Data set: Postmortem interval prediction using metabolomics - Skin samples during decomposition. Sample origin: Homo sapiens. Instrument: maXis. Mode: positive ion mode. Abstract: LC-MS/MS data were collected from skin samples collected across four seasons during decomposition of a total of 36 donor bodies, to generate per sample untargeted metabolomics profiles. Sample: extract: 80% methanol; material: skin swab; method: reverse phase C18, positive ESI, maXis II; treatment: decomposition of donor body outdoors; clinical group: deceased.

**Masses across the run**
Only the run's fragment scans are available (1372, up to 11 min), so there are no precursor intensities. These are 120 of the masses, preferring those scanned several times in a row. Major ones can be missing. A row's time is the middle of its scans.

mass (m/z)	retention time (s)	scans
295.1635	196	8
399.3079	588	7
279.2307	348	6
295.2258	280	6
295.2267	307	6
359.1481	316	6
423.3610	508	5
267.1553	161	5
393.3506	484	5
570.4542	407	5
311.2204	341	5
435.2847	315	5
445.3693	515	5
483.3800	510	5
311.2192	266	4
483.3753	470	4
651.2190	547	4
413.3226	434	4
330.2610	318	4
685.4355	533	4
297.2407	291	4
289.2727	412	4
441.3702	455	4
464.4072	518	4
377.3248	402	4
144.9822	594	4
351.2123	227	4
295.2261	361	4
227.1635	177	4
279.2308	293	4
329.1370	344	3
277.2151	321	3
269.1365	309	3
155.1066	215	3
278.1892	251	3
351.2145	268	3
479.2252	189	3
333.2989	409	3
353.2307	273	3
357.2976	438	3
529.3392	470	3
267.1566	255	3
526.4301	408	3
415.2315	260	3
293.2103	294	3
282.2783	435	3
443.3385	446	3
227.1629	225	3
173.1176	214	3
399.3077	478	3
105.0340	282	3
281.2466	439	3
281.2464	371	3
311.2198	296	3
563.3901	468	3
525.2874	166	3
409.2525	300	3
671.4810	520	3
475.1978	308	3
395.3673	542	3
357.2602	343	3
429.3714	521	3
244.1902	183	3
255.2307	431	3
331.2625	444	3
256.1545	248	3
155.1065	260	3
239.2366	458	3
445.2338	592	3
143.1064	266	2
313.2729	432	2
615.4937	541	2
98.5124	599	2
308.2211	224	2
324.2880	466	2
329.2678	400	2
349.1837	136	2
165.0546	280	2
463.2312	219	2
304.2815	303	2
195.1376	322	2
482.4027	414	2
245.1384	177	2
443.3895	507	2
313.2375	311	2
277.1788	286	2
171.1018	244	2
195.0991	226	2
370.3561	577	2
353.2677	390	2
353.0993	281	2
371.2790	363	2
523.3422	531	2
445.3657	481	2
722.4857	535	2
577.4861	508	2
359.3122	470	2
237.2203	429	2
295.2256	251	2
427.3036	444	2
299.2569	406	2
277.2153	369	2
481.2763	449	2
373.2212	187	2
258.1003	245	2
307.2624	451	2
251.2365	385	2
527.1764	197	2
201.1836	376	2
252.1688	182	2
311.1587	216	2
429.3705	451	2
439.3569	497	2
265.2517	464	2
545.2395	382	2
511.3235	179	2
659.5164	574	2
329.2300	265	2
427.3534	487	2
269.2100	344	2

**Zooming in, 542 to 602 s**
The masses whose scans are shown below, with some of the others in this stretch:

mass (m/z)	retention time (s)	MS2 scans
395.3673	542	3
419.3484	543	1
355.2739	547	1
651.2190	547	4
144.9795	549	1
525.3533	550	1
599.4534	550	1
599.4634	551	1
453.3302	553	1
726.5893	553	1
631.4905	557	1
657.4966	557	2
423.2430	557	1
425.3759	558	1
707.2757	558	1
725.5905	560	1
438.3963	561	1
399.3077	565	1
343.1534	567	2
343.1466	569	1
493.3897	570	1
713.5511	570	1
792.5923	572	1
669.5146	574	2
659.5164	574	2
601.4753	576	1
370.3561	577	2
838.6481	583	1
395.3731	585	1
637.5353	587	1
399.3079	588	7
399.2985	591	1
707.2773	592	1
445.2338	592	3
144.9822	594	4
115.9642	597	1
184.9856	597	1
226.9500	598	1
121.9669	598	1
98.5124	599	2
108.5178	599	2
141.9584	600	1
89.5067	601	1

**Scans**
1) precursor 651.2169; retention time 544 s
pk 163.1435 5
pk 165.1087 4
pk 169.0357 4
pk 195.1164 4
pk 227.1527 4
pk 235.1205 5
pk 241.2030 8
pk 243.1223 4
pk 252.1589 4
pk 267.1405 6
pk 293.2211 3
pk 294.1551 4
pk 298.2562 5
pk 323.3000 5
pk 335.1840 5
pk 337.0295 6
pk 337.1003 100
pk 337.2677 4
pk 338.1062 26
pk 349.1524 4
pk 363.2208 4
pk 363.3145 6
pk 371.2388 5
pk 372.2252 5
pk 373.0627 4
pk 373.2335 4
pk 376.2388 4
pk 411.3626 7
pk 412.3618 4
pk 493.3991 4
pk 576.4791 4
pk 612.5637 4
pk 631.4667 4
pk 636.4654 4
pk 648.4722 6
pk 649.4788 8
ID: The ion is C36H36NaO10+. A better scan would help confirm this. Estimated probability 0.96.
Peak formulas, by exact mass:
- m/z 267.1405 C18H19O2+

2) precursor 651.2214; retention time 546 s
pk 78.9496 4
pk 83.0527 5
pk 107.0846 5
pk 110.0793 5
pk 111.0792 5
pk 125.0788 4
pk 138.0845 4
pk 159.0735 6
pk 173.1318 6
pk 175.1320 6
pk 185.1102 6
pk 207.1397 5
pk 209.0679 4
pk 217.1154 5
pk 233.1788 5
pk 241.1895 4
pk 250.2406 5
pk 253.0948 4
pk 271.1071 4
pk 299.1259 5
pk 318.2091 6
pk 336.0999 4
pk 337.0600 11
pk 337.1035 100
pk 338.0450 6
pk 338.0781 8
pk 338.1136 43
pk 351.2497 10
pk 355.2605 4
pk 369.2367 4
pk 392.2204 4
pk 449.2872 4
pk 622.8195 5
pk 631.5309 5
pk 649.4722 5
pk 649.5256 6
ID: The ion is C36H36NaO10+. A better scan would help confirm this. Estimated probability 0.94.
Peak formulas, by exact mass:
- m/z 271.1071 C18H16NaO+
- m/z 207.1397 C13H19O2+
- m/z 175.1320 C9H19O3+

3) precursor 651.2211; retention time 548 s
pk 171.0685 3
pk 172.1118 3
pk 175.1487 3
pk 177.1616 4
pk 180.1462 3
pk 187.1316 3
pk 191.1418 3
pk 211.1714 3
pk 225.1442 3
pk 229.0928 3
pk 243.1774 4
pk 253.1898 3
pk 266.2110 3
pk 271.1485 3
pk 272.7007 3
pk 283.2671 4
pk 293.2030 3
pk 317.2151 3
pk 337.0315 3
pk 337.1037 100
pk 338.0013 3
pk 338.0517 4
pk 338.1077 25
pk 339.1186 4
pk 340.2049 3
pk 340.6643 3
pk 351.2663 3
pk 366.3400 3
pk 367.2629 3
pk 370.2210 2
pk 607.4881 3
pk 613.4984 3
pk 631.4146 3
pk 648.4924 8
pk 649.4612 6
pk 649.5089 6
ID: The ion is C36H36NaO10+. A better scan would help confirm this. Estimated probability 0.94.

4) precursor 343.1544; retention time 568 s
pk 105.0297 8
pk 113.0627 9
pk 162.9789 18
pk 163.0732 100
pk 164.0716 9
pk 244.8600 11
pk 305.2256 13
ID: Ion formula probably C20H23O5+. A better scan would help confirm this. Much of the strong signal is not assigned to this ion.

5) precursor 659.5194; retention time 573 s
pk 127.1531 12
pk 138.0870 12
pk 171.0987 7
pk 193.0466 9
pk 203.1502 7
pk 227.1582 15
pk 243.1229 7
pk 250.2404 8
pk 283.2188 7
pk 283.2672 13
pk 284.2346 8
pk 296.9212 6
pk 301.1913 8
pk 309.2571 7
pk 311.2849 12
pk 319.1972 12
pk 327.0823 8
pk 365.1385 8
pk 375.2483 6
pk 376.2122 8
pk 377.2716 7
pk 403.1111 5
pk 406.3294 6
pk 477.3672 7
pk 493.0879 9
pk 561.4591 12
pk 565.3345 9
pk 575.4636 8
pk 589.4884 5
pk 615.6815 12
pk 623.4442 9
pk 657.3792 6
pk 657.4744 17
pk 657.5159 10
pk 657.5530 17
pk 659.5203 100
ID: Ion formula probably C39H72NaO6+. A better scan would help confirm this.

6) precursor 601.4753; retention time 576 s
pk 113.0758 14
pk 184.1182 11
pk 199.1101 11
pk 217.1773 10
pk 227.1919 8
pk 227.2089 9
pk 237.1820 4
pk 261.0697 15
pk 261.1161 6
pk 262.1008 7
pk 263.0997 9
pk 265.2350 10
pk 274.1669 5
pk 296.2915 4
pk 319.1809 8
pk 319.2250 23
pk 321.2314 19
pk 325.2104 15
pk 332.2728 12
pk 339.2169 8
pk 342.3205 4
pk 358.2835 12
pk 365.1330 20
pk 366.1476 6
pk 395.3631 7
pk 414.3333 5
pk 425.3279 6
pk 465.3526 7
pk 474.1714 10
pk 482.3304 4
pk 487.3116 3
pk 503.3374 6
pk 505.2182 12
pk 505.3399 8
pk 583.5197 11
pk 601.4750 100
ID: Ion formula probably C36H66NaO5+. Another ion of the same compound would help confirm this.

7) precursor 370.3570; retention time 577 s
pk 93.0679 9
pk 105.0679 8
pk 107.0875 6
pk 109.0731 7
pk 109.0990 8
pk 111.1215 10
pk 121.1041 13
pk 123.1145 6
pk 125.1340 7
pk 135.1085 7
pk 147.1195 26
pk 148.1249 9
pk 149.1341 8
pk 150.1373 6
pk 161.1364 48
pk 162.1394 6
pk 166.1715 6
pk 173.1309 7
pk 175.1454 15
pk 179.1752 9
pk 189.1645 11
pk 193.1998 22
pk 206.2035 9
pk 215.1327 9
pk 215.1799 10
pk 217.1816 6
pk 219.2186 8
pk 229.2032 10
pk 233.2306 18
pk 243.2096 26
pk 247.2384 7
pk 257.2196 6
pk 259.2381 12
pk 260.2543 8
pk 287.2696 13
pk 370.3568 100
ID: Ion formula probably C27H45+. The selected precursor is its M+1 isotope peak.

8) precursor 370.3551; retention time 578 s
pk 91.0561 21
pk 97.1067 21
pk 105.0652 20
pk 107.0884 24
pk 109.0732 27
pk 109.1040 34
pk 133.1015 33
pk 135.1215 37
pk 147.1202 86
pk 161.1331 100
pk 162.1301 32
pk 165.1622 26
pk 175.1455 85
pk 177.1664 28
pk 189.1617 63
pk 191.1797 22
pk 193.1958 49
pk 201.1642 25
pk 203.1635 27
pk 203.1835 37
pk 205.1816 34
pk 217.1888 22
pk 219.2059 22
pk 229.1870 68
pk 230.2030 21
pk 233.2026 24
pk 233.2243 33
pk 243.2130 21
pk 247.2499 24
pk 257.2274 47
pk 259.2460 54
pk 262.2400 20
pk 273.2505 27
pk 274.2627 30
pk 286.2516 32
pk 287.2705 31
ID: Ion formula probably C27H45+. The selected precursor is its M+1 isotope peak.

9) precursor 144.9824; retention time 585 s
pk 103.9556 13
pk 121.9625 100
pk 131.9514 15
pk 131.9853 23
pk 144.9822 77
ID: Ion formula probably C5H2N2NaS+. A better scan would help confirm this. Much of the strong signal is not assigned to this ion.

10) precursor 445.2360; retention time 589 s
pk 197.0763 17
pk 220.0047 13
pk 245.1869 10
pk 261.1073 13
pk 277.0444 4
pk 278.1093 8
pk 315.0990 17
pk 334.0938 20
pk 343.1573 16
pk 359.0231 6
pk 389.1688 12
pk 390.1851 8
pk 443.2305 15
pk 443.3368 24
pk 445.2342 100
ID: Ion formula probably C20H39NaO7P+. A better scan would help confirm this.

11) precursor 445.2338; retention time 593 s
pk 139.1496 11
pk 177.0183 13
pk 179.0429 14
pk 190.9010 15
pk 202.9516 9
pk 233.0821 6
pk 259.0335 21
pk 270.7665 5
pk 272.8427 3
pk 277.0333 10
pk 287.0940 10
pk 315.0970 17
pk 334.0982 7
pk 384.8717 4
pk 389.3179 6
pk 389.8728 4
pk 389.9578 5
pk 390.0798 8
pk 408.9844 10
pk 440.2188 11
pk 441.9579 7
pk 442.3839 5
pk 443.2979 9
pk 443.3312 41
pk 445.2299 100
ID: Ion formula probably C20H39NaO7P+. A better scan would help confirm this.

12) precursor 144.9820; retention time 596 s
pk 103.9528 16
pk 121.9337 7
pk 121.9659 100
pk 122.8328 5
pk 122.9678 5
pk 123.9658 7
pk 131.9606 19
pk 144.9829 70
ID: Ion formula probably C5H2N2NaS+. A better scan would help confirm this. Much of the strong signal is not assigned to this ion.

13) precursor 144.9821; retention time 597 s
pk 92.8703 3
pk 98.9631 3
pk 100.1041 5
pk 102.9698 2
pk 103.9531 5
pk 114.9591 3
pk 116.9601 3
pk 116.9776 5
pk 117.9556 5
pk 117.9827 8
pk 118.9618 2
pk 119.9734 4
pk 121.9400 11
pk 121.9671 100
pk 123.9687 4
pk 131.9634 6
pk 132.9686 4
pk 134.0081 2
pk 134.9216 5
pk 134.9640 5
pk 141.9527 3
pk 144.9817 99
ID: Reads as inorganic or metal-containing ion. Estimated probability 0.80.

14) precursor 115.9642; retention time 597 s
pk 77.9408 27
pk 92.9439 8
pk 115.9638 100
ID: Reads as inorganic or metal-containing ion. A better scan would help confirm this. Estimated probability 0.78.

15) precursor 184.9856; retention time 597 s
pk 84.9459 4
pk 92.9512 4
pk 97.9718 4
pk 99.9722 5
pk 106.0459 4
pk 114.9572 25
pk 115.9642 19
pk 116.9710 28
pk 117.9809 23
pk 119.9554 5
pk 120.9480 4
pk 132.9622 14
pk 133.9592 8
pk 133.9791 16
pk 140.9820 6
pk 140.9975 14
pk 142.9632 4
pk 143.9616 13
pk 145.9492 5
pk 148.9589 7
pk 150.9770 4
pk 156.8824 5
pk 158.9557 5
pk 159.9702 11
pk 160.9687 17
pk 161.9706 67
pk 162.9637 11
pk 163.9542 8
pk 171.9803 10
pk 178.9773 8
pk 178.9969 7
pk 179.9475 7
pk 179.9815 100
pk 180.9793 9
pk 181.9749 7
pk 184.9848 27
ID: Reads as inorganic or metal-containing ion. Estimated probability 0.80.

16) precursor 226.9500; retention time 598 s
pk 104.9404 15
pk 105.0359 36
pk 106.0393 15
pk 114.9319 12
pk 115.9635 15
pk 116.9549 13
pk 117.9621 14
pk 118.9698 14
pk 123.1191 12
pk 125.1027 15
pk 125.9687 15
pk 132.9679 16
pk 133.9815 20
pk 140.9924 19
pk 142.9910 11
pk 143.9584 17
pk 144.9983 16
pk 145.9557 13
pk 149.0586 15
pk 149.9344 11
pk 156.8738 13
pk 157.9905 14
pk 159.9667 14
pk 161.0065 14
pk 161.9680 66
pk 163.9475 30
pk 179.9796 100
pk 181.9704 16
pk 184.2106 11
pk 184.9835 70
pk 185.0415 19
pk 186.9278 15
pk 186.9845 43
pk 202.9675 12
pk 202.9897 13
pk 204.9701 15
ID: Reads as salt cluster ion. A better scan would help confirm this. Estimated probability 0.76.

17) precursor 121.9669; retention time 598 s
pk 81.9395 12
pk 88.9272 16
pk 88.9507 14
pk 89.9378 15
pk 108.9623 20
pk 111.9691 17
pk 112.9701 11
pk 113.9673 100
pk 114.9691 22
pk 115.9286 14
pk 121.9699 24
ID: Reads as inorganic or metal-containing ion. A better scan would help confirm this. Estimated probability 0.76.

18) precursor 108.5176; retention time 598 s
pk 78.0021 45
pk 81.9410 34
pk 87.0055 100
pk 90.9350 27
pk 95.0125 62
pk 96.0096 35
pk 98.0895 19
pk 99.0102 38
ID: Reads as inorganic or metal-containing ion. A better scan would help confirm this. Estimated probability 0.78.

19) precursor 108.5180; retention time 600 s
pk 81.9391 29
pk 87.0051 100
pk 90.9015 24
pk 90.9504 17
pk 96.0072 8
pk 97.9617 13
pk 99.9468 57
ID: Reads as inorganic or metal-containing ion. Estimated probability 0.80.

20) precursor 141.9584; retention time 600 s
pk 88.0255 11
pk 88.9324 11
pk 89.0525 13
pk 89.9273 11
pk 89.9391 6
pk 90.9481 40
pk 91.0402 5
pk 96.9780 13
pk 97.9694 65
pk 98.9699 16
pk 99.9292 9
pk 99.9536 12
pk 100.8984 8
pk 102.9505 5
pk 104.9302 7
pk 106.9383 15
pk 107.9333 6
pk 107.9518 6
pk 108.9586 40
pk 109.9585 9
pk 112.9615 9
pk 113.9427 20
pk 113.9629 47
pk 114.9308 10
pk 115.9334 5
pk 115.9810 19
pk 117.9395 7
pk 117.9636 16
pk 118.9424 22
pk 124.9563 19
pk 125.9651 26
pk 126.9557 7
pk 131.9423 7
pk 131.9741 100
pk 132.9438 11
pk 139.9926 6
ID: Reads as inorganic or metal-containing ion. A better scan would help confirm this. Estimated probability 0.78.

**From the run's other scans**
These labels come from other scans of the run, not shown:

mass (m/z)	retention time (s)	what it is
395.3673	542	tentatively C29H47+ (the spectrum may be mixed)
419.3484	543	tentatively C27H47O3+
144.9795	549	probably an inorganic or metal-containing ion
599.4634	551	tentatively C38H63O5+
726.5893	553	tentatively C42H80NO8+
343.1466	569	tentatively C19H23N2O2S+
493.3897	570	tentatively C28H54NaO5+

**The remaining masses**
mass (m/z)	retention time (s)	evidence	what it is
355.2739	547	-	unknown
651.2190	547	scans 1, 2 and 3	probably C36H36NaO10+
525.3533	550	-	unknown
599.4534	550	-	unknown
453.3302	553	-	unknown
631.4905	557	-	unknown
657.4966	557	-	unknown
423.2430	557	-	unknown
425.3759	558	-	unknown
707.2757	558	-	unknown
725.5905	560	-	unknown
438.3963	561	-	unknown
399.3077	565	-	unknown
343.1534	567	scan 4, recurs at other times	tentatively C20H23O5+ (the spectrum may be mixed) (perhaps background, or a peak's tail)
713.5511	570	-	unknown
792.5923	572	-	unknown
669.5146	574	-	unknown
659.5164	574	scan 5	tentatively C39H72NaO6+
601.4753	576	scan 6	tentatively C36H66NaO5+
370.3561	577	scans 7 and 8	perhaps an isotope peak of C27H45+
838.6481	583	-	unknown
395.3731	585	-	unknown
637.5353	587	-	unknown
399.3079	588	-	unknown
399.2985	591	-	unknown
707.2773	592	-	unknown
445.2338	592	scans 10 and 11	tentatively C20H39NaO7P+
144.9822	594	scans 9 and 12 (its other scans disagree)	tentatively C5H2N2NaS+ (the spectrum may be mixed)
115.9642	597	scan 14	probably an inorganic or metal-containing ion
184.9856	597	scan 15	probably an inorganic or metal-containing ion
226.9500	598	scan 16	probably a salt cluster ion
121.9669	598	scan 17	probably an inorganic or metal-containing ion
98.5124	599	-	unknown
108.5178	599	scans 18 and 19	probably an inorganic or metal-containing ion
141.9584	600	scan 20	probably an inorganic or metal-containing ion
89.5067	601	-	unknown